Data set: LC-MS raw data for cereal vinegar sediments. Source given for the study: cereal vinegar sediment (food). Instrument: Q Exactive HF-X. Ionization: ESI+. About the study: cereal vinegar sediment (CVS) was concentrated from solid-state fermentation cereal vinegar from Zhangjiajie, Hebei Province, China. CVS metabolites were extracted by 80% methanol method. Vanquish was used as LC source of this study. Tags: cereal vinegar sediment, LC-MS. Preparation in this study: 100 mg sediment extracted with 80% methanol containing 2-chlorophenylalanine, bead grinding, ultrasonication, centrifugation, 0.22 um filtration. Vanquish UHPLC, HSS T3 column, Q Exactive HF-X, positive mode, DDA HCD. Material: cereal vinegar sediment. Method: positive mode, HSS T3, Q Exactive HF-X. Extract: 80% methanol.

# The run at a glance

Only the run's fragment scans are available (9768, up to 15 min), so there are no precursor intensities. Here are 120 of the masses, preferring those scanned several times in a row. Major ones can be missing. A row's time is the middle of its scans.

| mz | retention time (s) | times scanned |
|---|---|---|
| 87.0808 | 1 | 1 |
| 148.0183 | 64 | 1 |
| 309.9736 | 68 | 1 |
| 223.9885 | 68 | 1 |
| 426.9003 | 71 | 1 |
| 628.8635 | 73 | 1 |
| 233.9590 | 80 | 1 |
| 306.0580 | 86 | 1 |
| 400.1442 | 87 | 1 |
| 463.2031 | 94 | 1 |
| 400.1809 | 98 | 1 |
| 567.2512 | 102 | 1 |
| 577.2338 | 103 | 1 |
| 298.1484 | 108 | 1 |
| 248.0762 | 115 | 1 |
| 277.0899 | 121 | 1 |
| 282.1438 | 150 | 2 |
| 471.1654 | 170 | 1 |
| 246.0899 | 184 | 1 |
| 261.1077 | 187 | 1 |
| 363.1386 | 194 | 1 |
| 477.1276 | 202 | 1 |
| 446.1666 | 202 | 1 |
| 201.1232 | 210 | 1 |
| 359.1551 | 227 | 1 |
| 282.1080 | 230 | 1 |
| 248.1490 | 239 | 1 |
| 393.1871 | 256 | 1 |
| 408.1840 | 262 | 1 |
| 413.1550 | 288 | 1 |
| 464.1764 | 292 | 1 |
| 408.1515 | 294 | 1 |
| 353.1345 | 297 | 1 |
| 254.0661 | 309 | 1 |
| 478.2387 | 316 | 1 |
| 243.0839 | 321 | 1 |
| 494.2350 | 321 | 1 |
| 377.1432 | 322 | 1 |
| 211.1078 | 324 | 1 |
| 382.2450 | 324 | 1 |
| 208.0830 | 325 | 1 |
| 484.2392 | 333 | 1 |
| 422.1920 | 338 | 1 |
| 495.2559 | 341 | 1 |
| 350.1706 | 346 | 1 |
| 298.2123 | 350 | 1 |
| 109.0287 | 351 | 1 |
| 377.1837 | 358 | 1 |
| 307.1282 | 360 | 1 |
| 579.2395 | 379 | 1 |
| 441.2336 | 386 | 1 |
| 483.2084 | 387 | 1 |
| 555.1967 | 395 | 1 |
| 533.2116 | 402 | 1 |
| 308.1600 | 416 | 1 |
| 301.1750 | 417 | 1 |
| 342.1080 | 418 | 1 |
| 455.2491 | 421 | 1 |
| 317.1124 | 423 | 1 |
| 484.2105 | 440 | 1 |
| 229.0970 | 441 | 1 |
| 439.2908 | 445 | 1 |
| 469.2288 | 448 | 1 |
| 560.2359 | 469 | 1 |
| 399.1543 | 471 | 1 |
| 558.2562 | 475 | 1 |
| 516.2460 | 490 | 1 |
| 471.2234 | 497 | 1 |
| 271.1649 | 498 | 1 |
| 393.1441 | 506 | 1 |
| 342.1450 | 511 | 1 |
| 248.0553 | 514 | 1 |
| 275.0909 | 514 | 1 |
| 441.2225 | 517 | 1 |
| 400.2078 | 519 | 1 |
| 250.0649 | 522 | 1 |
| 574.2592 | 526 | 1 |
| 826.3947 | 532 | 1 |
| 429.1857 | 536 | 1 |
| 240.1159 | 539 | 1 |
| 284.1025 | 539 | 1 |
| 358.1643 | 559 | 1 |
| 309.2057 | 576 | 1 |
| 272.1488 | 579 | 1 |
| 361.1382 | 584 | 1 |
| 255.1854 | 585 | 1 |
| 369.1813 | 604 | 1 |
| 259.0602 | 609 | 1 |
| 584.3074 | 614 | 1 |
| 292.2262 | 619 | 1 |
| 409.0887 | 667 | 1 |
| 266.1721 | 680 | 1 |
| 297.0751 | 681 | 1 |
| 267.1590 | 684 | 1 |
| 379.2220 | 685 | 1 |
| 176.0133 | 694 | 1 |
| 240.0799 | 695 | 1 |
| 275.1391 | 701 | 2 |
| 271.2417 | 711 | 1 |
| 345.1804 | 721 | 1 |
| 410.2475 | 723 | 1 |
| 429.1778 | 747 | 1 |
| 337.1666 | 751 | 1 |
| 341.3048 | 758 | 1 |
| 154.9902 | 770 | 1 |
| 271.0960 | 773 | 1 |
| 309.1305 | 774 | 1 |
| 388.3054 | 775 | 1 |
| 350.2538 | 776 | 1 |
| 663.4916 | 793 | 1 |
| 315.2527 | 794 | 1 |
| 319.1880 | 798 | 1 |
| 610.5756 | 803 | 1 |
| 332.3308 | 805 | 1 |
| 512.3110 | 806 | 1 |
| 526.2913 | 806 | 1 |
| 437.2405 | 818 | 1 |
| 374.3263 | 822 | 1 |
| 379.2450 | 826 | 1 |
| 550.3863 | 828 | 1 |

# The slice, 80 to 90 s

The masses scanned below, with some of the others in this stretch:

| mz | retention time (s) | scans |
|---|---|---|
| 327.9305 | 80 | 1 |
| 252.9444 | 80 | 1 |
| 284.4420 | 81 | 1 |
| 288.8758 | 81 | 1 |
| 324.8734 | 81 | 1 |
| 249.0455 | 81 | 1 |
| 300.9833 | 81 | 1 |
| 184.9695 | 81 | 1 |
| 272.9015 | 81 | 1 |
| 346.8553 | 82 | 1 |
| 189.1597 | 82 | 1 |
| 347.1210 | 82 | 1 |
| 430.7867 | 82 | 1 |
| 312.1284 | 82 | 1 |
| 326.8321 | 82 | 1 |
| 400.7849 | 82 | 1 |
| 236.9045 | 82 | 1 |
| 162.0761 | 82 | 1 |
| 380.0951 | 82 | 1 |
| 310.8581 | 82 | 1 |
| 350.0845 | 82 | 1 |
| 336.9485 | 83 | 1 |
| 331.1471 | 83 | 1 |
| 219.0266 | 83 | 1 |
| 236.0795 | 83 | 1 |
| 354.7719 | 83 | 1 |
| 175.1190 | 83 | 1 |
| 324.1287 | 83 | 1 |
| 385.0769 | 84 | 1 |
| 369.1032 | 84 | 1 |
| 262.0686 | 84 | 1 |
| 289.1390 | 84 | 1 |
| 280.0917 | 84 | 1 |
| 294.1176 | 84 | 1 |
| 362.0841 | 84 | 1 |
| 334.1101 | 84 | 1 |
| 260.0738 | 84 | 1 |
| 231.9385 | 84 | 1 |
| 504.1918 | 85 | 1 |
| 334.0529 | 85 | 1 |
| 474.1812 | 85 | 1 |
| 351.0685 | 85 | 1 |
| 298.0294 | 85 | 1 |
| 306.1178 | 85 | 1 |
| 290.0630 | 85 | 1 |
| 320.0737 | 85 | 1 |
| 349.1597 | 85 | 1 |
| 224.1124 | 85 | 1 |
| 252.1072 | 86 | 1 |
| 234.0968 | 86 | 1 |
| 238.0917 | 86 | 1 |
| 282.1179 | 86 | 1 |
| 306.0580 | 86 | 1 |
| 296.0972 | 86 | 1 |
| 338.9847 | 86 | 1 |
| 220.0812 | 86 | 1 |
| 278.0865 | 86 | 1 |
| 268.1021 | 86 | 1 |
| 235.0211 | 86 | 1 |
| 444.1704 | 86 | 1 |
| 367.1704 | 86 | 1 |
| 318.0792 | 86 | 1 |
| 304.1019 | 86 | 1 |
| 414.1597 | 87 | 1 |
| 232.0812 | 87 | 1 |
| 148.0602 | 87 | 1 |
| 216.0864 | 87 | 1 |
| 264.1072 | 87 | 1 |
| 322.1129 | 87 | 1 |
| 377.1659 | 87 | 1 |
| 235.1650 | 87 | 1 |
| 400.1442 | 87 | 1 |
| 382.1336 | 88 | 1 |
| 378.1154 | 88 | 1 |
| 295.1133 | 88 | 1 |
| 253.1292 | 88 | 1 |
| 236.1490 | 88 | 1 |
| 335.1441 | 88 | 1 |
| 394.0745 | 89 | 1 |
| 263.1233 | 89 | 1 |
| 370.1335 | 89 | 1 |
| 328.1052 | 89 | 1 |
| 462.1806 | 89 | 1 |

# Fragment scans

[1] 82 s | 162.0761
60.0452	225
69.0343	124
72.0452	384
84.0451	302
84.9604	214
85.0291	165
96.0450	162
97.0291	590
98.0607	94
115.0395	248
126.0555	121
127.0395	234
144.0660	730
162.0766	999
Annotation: Composition C6H12NO4+; not identified further.
Peaks:
60.0452 C2H6NO+
69.0343 C4H5O+ loss of C2H7NO3
72.0452 C3H6NO+ loss of C3H6O3
84.0451 C4H6NO+ loss of C2H6O3
85.0291 C4H5O2+ loss of C2H7NO2
96.0450 C5H6NO+
97.0291 C5H5O2+
98.0607 C5H8NO+ loss of CH2O2 + H2O
115.0395 C5H7O3+ loss of CH5NO
126.0555 C6H8NO2+ loss of 2 H2O
127.0395 C6H7O3+ loss of H2O + NH3
144.0660 C6H10NO3+ loss of H2O
162.0766 precursor

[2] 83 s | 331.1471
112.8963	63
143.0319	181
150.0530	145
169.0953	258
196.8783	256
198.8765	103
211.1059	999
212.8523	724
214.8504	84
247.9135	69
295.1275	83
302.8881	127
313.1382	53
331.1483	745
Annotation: C12H24N2NaO7+; most likely C12H24N2O7 as [M+Na]+. No structure assigned.
Peaks:
143.0319 C4H8NaO4+
150.0530 C6H9NNaO2+
169.0953 C6H14N2NaO2+
211.1059 C8H16N2NaO3+
313.1382 C12H22N2NaO6+ loss of H2O
331.1483 precursor

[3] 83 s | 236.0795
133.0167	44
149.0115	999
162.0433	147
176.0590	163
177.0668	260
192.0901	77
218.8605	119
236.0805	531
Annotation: Losses from the precursor: C2H4O2 to 176.0590. Tentative formulas, best first: C8H15ClN3O3+, score 0.09.

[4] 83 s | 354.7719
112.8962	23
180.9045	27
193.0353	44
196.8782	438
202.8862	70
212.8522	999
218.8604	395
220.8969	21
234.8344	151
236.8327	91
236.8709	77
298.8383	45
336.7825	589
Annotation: Likely inorganic or metal-containing ion.

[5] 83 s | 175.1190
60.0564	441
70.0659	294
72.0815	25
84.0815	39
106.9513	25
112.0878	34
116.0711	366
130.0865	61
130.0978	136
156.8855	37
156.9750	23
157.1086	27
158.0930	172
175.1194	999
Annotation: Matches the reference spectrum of Arginine. Formula C6H14N4O2, ion [M+H]+, structure C(=N)(N)NCCCC(N)C(=O)O. Class: Organic acids and derivatives > Carboxylic acids and derivatives.
Peaks:
70.0659 C4H8N+
72.0815 C4H10N+
112.0878 C5H10N3+ loss of CH5NO2
116.0711 C5H10NO2+ (piece *CCCC(N)C(=O)O)
130.0978 C5H12N3O+ loss of CH3NO
157.1086 C6H13N4O+ loss of H2O
158.0930 C6H12N3O2+ loss of NH3
175.1194 precursor

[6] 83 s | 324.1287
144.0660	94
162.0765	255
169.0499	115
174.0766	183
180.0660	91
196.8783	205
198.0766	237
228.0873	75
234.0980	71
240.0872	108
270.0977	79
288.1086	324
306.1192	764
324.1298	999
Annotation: Composition C12H22NO9+; not identified further.
Peaks:
144.0660 C6H10NO3+
162.0765 C6H12NO4+
169.0499 C8H9O4+
174.0766 C7H12NO4+
180.0660 C9H10NO3+
198.0766 C9H12NO4+
228.0873 C10H14NO5+
234.0980 C9H16NO6+ loss of C3H6O3
240.0872 C11H14NO5+
270.0977 C12H16NO6+ loss of 3 H2O
288.1086 C12H18NO7+ loss of 2 H2O
306.1192 C12H20NO8+ loss of H2O
324.1298 precursor

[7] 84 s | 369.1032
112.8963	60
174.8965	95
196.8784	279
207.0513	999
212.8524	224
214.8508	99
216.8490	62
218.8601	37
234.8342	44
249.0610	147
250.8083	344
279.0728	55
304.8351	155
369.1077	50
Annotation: Composition C12H23KN2NaO7+; not identified further. This ion alone may not settle the call.
Peaks:
207.0513 C6H13KN2NaO2+
279.0728 C9H17KN2NaO4+ loss of C3H6O3
369.1077 precursor

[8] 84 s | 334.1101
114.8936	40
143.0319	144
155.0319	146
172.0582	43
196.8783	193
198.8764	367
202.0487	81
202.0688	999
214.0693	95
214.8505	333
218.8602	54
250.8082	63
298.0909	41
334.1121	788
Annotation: C11H21NNaO9+; most likely C11H21NO9 as [M+Na]+. No structure assigned. Class: Organooxygen compounds.
Peaks:
143.0319 C4H8NaO4+
155.0319 C5H8NaO4+
172.0582 C5H11NNaO4+
202.0688 C6H13NNaO5+
214.0693 C7H13NNaO5+
334.1121 precursor

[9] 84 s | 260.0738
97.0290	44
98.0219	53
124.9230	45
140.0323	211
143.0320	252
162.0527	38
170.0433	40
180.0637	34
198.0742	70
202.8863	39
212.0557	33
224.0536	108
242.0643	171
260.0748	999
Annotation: C8H15NNaO7+; most likely C8H15NO7 as [M+Na]+. No structure assigned.
Peaks:
97.0290 C5H5O2+
98.0219 C2H5NNaO2+
140.0323 C4H7NNaO3+
143.0320 C4H8NaO4+
170.0433 C5H9NNaO4+ loss of C3H6O3
180.0637 C7H11NNaO3+ loss of CH4O4
198.0742 C7H13NNaO4+ loss of CH2O3
242.0643 C8H13NNaO6+ loss of H2O
260.0748 precursor

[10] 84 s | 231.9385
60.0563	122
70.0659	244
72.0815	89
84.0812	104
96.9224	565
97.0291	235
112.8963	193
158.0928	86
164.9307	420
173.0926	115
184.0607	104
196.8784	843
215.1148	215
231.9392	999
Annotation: Unknown.

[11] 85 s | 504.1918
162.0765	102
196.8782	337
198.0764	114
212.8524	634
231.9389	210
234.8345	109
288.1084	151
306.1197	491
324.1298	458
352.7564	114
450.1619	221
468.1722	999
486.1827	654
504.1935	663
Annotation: C18H34NO15+; most likely C18H33NO15 as [M+H]+. No structure assigned.
Peaks:
162.0765 C6H12NO4+
198.0764 C9H12NO4+
306.1197 C12H20NO8+
324.1298 C12H22NO9+
450.1619 C18H28NO12+ loss of 3 H2O
468.1722 C18H30NO13+ loss of 2 H2O
486.1827 C18H32NO14+ loss of H2O
504.1935 precursor

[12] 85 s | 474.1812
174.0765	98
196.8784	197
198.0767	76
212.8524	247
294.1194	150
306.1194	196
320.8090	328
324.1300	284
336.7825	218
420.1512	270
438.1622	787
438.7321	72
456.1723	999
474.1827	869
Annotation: C17H32NO14+; most likely C17H31NO14 as [M+H]+. No structure assigned.
Peaks:
174.0765 C7H12NO4+
198.0767 C9H12NO4+
294.1194 C11H20NO8+
306.1194 C12H20NO8+
324.1300 C12H22NO9+
420.1512 C17H26NO11+ loss of 3 H2O
438.1622 C17H28NO12+ loss of 2 H2O
456.1723 C17H30NO13+ loss of H2O
474.1827 precursor

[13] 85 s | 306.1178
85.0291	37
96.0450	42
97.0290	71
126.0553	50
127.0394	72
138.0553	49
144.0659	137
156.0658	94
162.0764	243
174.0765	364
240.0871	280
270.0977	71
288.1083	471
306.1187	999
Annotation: Composition C12H20NO8+; not identified further.
Peaks:
85.0291 C4H5O2+
96.0450 C5H6NO+
97.0290 C5H5O2+
126.0553 C6H8NO2+
127.0394 C6H7O3+
138.0553 C7H8NO2+
144.0659 C6H10NO3+
156.0658 C7H10NO3+
162.0764 C6H12NO4+
174.0765 C7H12NO4+
240.0871 C11H14NO5+
270.0977 C12H16NO6+ loss of 2 H2O
288.1083 C12H18NO7+ loss of H2O
306.1187 precursor

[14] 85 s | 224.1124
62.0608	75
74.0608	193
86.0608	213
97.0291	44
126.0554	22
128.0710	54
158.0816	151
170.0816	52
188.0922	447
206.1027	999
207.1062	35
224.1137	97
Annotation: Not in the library, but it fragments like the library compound (CC(NC(C=O)C(O)C(O)C(O)CO)C(O)O) offset by -30.0106 = -CH2O. Likely C8H17NO6, observed as [M+H]+. Treat the relationship as a lead only.
Peaks:
62.0608 C2H8NO+
74.0608 C3H8NO+
86.0608 C4H8NO+
97.0291 C5H5O2+
126.0554 C6H8NO2+
128.0710 C6H10NO2+
158.0816 C7H12NO3+
170.0816 C8H12NO3+ loss of 3 H2O
188.0922 C8H14NO4+ loss of 2 H2O
206.1027 C8H16NO5+ loss of H2O
224.1137 precursor

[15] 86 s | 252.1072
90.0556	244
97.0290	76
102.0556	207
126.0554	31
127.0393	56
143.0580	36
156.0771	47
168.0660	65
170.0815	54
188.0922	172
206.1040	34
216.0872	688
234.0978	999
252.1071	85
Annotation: C9H18NO7+; most likely C9H17NO7 as [M+H]+. No structure assigned. Class: Carboxylic acids and derivatives.
Chance of each structure for C9H17NO7 [M+H]+:
N-(1-Deoxy-1-fructosyl)alanine, CC(NCC1(O)OC(CO)C(O)C1O)C(=O)O 0.21
N-(1-deoxy-fructopyranos-1-yl)-alanine betaine, CC(NCC1(O)OCC(O)C(O)C1O)C(=O)O 0.16
CC(NC(C=O)C(O)C(O)C(O)CO)C(=O)O 0.14
CC(NCC(=O)C(O)C(O)C(O)CO)C(=O)O 0.04
something else 0.45
Peaks:
90.0556 C3H8NO2+
97.0290 C5H5O2+
102.0556 C4H8NO2+
127.0393 C6H7O3+
168.0660 C8H10NO3+
170.0815 C8H12NO3+
188.0922 C8H14NO4+ loss of CH2O2 + H2O
216.0872 C9H14NO5+ loss of 2 H2O
234.0978 C9H16NO6+ loss of H2O
252.1071 precursor

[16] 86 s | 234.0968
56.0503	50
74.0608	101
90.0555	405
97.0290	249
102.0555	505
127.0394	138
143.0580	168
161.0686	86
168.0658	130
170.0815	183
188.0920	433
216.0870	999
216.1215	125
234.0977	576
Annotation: Composition C9H16NO6+; not identified further. Class: Carboxylic acids and derivatives.
Peaks:
56.0503 C3H6N+
74.0608 C3H8NO+
90.0555 C3H8NO2+
97.0290 C5H5O2+
102.0555 C4H8NO2+
127.0394 C6H7O3+
168.0658 C8H10NO3+
170.0815 C8H12NO3+ loss of CH2O2 + H2O
188.0920 C8H14NO4+ loss of CH2O2
216.0870 C9H14NO5+ loss of H2O
234.0977 precursor

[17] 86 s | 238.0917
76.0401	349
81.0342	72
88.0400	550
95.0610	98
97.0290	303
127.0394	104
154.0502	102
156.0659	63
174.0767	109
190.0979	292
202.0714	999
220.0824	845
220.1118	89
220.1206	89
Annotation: Elutes with scan 9, and the two masses fit one molecule, C8H15NO7, as [M+Na]+ there and [M+H]+ here. So this ion is probably C8H16NO7+.
Peaks:
76.0401 C2H6NO2+
81.0342 C5H5O+
88.0400 C3H6NO2+
97.0290 C5H5O2+
127.0394 C6H7O3+
154.0502 C7H8NO3+
156.0659 C7H10NO3+
174.0767 C7H12NO4+ loss of CH2O2 + H2O
202.0714 C8H12NO5+ loss of 2 H2O
220.0824 C8H14NO6+ loss of H2O

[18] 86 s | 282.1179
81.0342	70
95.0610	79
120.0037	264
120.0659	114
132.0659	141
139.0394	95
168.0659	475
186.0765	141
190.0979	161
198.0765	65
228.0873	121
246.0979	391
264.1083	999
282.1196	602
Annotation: C10H20NO8+; most likely C10H19NO8 as [M+H]+. No structure assigned.
Peaks:
81.0342 C5H5O+
120.0659 C4H10NO3+
132.0659 C5H10NO3+
139.0394 C7H7O3+
168.0659 C8H10NO3+
186.0765 C8H12NO4+
198.0765 C9H12NO4+
228.0873 C10H14NO5+ loss of 3 H2O
246.0979 C10H16NO6+ loss of 2 H2O
264.1083 C10H18NO7+ loss of H2O
282.1196 precursor

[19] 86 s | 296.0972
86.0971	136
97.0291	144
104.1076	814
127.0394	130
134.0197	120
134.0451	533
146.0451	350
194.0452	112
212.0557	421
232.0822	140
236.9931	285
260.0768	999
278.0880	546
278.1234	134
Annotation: C10H18NO9+; most likely C10H17NO9 as [M+H]+. No structure assigned.
Peaks:
86.0971 C5H12N+
97.0291 C5H5O2+
104.1076 C5H14NO+
127.0394 C6H7O3+
134.0451 C4H8NO4+
146.0451 C5H8NO4+
194.0452 C9H8NO4+
212.0557 C9H10NO5+
232.0822 C9H14NO6+ loss of CH2O2 + H2O
260.0768 C10H14NO7+ loss of 2 H2O
278.0880 C10H16NO8+ loss of H2O

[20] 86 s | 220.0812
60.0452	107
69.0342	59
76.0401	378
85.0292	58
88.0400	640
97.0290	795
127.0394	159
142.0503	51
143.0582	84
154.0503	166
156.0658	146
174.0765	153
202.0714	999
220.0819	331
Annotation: Composition C8H14NO6+; not identified further. Class: Carboxylic acids and derivatives.
Peaks:
60.0452 C2H6NO+
69.0342 C4H5O+
76.0401 C2H6NO2+
85.0292 C4H5O2+
88.0400 C3H6NO2+
97.0290 C5H5O2+
127.0394 C6H7O3+ loss of C2H7NO3
142.0503 C6H8NO3+ loss of C2H6O3
154.0503 C7H8NO3+
156.0658 C7H10NO3+ loss of CH2O2 + H2O
174.0765 C7H12NO4+ loss of CH2O2
202.0714 C8H12NO5+ loss of H2O
220.0819 precursor

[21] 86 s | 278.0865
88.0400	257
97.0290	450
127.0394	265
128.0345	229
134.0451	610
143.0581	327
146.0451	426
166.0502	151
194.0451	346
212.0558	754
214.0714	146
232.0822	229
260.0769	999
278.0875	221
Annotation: Comes out with scan 19, and the two masses fit one molecule, C10H17NO9, as [M+H]+ there and [M+H-H2O]+ here. So this ion is probably C10H16NO8+.
Peaks:
88.0400 C3H6NO2+
97.0290 C5H5O2+
127.0394 C6H7O3+
128.0345 C5H6NO3+
134.0451 C4H8NO4+
146.0451 C5H8NO4+
166.0502 C8H8NO3+
194.0451 C9H8NO4+
212.0558 C9H10NO5+
214.0714 C9H12NO5+ loss of CH2O2 + H2O
232.0822 C9H14NO6+ loss of CH2O2
260.0769 C10H14NO7+ loss of H2O
278.0875 precursor

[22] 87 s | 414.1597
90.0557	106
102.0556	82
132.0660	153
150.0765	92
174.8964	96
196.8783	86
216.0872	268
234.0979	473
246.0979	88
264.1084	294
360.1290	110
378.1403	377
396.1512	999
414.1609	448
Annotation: C15H28NO12+; most likely C15H27NO12 as [M+H]+. No structure assigned.
Peaks:
90.0557 C3H8NO2+
102.0556 C4H8NO2+
132.0660 C5H10NO3+
150.0765 C5H12NO4+
216.0872 C9H14NO5+
234.0979 C9H16NO6+
246.0979 C10H16NO6+
264.1084 C10H18NO7+
378.1403 C15H24NO10+ loss of 2 H2O
396.1512 C15H26NO11+ loss of H2O
414.1609 precursor

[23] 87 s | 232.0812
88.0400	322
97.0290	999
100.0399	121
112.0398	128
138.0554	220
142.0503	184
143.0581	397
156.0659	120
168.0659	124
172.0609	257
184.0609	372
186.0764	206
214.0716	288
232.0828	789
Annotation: Composition C9H14NO6+; not identified further.
Peaks:
88.0400 C3H6NO2+
97.0290 C5H5O2+
100.0399 C4H6NO2+
112.0398 C5H6NO2+
138.0554 C7H8NO2+ loss of C2H6O4
142.0503 C6H8NO3+ loss of C3H6O3
156.0659 C7H10NO3+ loss of C2H4O3
168.0659 C8H10NO3+ loss of CH2O2 + H2O
172.0609 C7H10NO4+ loss of C2H4O2
184.0609 C8H10NO4+ loss of CH4O2
186.0764 C8H12NO4+ loss of CH2O2
214.0716 C9H12NO5+ loss of H2O
232.0828 precursor

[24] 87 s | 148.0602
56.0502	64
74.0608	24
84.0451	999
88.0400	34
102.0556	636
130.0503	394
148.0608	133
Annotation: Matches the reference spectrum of glutamic acid. Formula C5H9NO4, ion [M+H]+, structure NC(CCC(=O)O)C(=O)O. (Carboxylic acids and derivatives).
Peaks:
56.0502 C3H6N+ loss of C2H4O4
84.0451 C4H6NO+ loss of CH2O2 + H2O
102.0556 C4H8NO2+ loss of CH2O2
130.0503 C5H8NO3+ loss of H2O
148.0608 precursor

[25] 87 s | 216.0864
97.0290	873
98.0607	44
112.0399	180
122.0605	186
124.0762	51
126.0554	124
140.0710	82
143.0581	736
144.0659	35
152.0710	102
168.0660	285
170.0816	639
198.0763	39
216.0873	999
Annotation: Elutes with scan 15, and the two masses fit one molecule, C9H17NO7, as [M+H]+ there and [M+H-2H2O]+ here. So this ion is probably C9H14NO5+.
Peaks:
97.0290 C5H5O2+
98.0607 C5H8NO+
112.0399 C5H6NO2+
122.0605 C7H8NO+ loss of C2H6O4
124.0762 C7H10NO+ loss of C2H4O4
126.0554 C6H8NO2+ loss of C3H6O3
140.0710 C7H10NO2+ loss of C2H4O3
144.0659 C6H10NO3+ loss of C3H4O2
152.0710 C8H10NO2+ loss of CH2O2 + H2O
168.0660 C8H10NO3+ loss of CH4O2
170.0816 C8H12NO3+ loss of CH2O2
198.0763 C9H12NO4+ loss of H2O
216.0873 precursor

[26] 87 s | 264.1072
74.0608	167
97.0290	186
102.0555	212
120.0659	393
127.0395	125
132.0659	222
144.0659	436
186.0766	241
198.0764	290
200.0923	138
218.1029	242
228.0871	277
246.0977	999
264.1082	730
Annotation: Composition C10H18NO7+; not identified further.
Peaks:
74.0608 C3H8NO+
97.0290 C5H5O2+
102.0555 C4H8NO2+
120.0659 C4H10NO3+
127.0395 C6H7O3+
132.0659 C5H10NO3+
144.0659 C6H10NO3+
186.0766 C8H12NO4+ loss of C2H6O3
198.0764 C9H12NO4+
200.0923 C9H14NO4+ loss of CH2O2 + H2O
218.1029 C9H16NO5+ loss of CH2O2
228.0871 C10H14NO5+ loss of 2 H2O
246.0977 C10H16NO6+ loss of H2O
264.1082 precursor

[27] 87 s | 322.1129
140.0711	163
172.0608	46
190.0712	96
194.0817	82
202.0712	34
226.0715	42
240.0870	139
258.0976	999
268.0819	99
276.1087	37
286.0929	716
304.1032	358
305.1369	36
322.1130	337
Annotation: Composition C12H20NO9+; not identified further.
Peaks:
140.0711 C7H10NO2+
172.0608 C7H10NO4+
190.0712 C7H12NO5+
194.0817 C10H12NO3+
226.0715 C10H12NO5+
240.0870 C11H14NO5+
258.0976 C11H16NO6+ loss of CH2O2 + H2O
268.0819 C12H14NO6+ loss of 3 H2O
286.0929 C12H16NO7+ loss of 2 H2O
304.1032 C12H18NO8+ loss of H2O
322.1130 precursor

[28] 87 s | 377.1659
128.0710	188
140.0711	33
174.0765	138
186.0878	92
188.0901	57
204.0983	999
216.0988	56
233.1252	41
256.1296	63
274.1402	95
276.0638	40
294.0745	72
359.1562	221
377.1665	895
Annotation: C14H25N4O8+; most likely C14H24N4O8 as [M+H]+. No structure assigned.
Peaks:
128.0710 C6H10NO2+
174.0765 C7H12NO4+
186.0878 C7H12N3O3+
204.0983 C7H14N3O4+
216.0988 C8H14N3O4+
233.1252 C8H17N4O4+
256.1296 C11H18N3O4+
274.1402 C11H20N3O5+
377.1665 precursor

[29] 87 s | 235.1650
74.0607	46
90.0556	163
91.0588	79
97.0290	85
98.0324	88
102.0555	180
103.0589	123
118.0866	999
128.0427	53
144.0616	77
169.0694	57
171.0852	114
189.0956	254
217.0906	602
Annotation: Composition C10H23N2O4+; not identified further.
Peaks:
74.0607 C3H8NO+
90.0556 C3H8NO2+
97.0290 C5H5O2+
102.0555 C4H8NO2+
118.0866 C5H12NO2+

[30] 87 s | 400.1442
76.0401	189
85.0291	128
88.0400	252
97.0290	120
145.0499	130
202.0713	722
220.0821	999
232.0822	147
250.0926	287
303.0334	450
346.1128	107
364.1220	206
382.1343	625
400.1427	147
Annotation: C14H26NO12+; most likely C14H25NO12 as [M+H]+. No structure assigned.
Peaks:
76.0401 C2H6NO2+
85.0291 C4H5O2+
88.0400 C3H6NO2+
97.0290 C5H5O2+
145.0499 C6H9O4+
202.0713 C8H12NO5+
220.0821 C8H14NO6+
232.0822 C9H14NO6+
250.0926 C9H16NO7+
400.1427 precursor

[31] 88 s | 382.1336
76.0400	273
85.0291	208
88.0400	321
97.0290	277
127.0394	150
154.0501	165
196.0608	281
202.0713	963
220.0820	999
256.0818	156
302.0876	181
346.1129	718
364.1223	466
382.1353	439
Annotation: Appears at about the same time as scan 30, and together they fit one molecule, C14H25NO12, as [M+H]+ there and [M+H-H2O]+ here. So this ion is probably C14H24NO11+.
Peaks:
76.0400 C2H6NO2+
85.0291 C4H5O2+
88.0400 C3H6NO2+
97.0290 C5H5O2+
127.0394 C6H7O3+
154.0501 C7H8NO3+
196.0608 C9H10NO4+
202.0713 C8H12NO5+
220.0820 C8H14NO6+
256.0818 C11H14NO6+
302.0876 C12H16NO8+
382.1353 precursor

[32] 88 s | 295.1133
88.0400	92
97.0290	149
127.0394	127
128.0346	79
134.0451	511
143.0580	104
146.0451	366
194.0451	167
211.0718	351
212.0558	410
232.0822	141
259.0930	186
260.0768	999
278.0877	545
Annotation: C10H19N2O8+; most likely C10H18N2O8 as [M+H]+. No structure assigned. Class: Carboxylic acids and derivatives.
Chance of each structure for C10H18N2O8 [M+H]+:
Fructose-asparagine, NC(=O)CC(NCC(=O)C(O)C(O)C(O)CO)C(=O)O 0.11
something else 0.89
Peaks:
88.0400 C3H6NO2+
97.0290 C5H5O2+
127.0394 C6H7O3+
128.0346 C5H6NO3+
134.0451 C4H8NO4+
146.0451 C5H8NO4+
194.0451 C9H8NO4+
211.0718 C9H11N2O4+
212.0558 C9H10NO5+
232.0822 C9H14NO6+ loss of CH5NO2
259.0930 C10H15N2O6+ loss of 2 H2O
260.0768 C10H14NO7+ loss of H2O + NH3
278.0877 C10H16NO8+ loss of NH3

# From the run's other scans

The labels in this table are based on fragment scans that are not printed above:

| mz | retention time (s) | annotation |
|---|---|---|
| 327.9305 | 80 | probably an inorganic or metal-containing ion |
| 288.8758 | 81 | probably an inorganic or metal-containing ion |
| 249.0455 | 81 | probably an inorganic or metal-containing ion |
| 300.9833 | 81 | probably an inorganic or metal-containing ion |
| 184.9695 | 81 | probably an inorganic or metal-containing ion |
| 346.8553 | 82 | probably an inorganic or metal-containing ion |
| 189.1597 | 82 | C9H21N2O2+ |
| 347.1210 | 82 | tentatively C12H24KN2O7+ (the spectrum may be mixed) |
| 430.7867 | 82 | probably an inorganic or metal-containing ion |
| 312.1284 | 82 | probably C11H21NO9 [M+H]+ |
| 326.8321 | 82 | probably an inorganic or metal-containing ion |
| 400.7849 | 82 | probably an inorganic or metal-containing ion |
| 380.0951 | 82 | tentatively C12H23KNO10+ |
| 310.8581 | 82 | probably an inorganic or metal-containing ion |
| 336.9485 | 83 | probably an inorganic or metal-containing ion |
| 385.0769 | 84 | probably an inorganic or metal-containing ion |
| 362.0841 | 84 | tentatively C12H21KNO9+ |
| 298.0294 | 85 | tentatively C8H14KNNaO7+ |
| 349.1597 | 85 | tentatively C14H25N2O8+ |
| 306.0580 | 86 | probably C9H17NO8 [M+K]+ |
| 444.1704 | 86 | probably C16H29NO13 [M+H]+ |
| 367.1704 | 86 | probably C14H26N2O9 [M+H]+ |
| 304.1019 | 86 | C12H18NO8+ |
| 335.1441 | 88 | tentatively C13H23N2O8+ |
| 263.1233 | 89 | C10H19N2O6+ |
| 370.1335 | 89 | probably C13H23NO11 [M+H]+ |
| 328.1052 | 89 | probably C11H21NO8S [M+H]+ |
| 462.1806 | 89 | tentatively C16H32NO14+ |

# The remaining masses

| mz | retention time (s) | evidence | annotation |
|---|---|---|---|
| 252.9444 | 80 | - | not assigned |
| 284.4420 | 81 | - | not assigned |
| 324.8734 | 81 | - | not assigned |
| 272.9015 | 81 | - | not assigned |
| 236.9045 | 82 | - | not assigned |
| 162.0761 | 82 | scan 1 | C6H12NO4+ |
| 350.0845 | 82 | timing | probably [M+K]+ of the molecule that gives 312.1284 (C11H21NO9) |
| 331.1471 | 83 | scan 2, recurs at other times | probably C12H24N2O7 [M+Na]+ (perhaps background, or a peak's tail) |
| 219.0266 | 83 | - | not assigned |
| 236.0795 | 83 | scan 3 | not assigned |
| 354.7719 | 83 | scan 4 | probably an inorganic or metal-containing ion |
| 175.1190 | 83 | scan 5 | putatively Arginine, C6H14N4O2 [M+H]+ |
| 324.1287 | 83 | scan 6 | C12H22NO9+ |
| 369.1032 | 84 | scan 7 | probably C12H23KN2NaO7+ |
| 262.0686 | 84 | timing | probably [M+K]+ of the molecule that gives 224.1124 (C8H17NO6) |
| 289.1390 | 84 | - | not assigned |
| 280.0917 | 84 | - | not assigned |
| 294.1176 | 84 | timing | probably [M+H-H2O]+ of the molecule that gives 312.1284 (C11H21NO9) |
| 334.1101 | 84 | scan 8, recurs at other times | probably C11H21NO9 [M+Na]+ (perhaps background, or a peak's tail) |
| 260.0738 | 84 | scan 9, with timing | probably [M+Na]+ of the molecule that gives 238.0917 (C8H15NO7) |
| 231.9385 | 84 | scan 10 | not assigned |
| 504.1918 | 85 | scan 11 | probably C18H33NO15 [M+H]+ |
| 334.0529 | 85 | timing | probably [M+K]+ of the molecule that gives 296.0972 (C10H17NO9) |
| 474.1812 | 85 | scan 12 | probably C17H31NO14 [M+H]+ |
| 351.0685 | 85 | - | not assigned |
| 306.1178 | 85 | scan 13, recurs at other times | C12H20NO8+ (perhaps background, or a peak's tail) |
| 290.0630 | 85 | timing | probably [M+K]+ of the molecule that gives 252.1072 (C9H17NO7) |
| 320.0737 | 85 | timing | probably [M+K]+ of the molecule that gives 282.1179 (C10H19NO8) |
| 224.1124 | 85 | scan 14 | probably C8H17NO6 [M+H]+ |
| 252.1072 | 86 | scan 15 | probably C9H17NO7 [M+H]+ |
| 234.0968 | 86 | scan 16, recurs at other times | C9H16NO6+ (perhaps background, or a peak's tail) |
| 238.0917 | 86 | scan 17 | probably C8H15NO7 [M+H]+ |
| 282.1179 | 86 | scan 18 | probably C10H19NO8 [M+H]+ |
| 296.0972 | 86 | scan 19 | probably C10H17NO9 [M+H]+ |
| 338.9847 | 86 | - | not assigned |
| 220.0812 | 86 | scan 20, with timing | probably [M+H-H2O]+ of the molecule that gives 238.0917 (C8H15NO7) |
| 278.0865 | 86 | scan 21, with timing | probably [M+H-NH3]+ of the molecule that gives 295.1133 (C10H18N2O8) |
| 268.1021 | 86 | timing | probably [M+H]+ of the molecule that gives 306.0580 (C9H17NO8) |
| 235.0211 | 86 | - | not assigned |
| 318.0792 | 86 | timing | probably [M+Na]+ of the molecule that gives 296.0972 (C10H17NO9) |
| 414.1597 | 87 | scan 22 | probably C15H27NO12 [M+H]+ |
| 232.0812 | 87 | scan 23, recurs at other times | C9H14NO6+ (perhaps background, or a peak's tail) |
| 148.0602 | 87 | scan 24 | putatively glutamic acid, C5H9NO4 [M+H]+ |
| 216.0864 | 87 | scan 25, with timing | probably [M+H-2H2O]+ of the molecule that gives 252.1072 (C9H17NO7) |
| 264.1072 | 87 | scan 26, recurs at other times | C10H18NO7+ (perhaps background, or a peak's tail) |
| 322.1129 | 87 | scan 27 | C12H20NO9+ |
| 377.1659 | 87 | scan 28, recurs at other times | probably C14H24N4O8 [M+H]+ (perhaps background, or a peak's tail) |
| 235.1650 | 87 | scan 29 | C10H23N2O4+ |
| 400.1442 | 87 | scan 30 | probably C14H25NO12 [M+H]+ |
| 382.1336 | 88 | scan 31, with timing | probably [M+H-H2O]+ of the molecule that gives 400.1442 (C14H25NO12) |
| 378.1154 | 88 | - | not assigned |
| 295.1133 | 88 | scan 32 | probably C10H18N2O8 [M+H]+ |
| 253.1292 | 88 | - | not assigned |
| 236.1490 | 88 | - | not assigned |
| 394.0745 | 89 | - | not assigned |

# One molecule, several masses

- At 82 s, 3 masses probably come from one molecule, C11H21NO9: 312.1284 [M+H]+, 350.0845 [M+K]+ and 294.1176 [M+H-H2O]+.
- At 85 s, 2 masses probably come from one molecule, C8H17NO6: 224.1124 [M+H]+ and 262.0686 [M+K]+.
- At 86 s, 3 masses probably come from one molecule, C9H17NO7: 252.1072 [M+H]+, 290.0630 [M+K]+ and 216.0864 [M+H-2H2O]+.
- At 86 s, 3 masses probably come from one molecule, C8H15NO7: 238.0917 [M+H]+, 260.0738 [M+Na]+ and 220.0812 [M+H-H2O]+.
- At 86 s, 2 masses probably come from one molecule, C10H19NO8: 282.1179 [M+H]+ and 320.0737 [M+K]+.
- At 86 s, 2 masses probably come from one molecule, C9H17NO8: 306.0580 [M+K]+ and 268.1021 [M+H]+.
- At 86 s, 3 masses probably come from one molecule, C10H17NO9: 296.0972 [M+H]+, 318.0792 [M+Na]+ and 334.0529 [M+K]+.
- At 87 s, 2 masses probably come from one molecule, C14H25NO12: 400.1442 [M+H]+ and 382.1336 [M+H-H2O]+.
- At 88 s, 2 masses probably come from one molecule, C10H18N2O8: 295.1133 [M+H]+ and 278.0865 [M+H-NH3]+.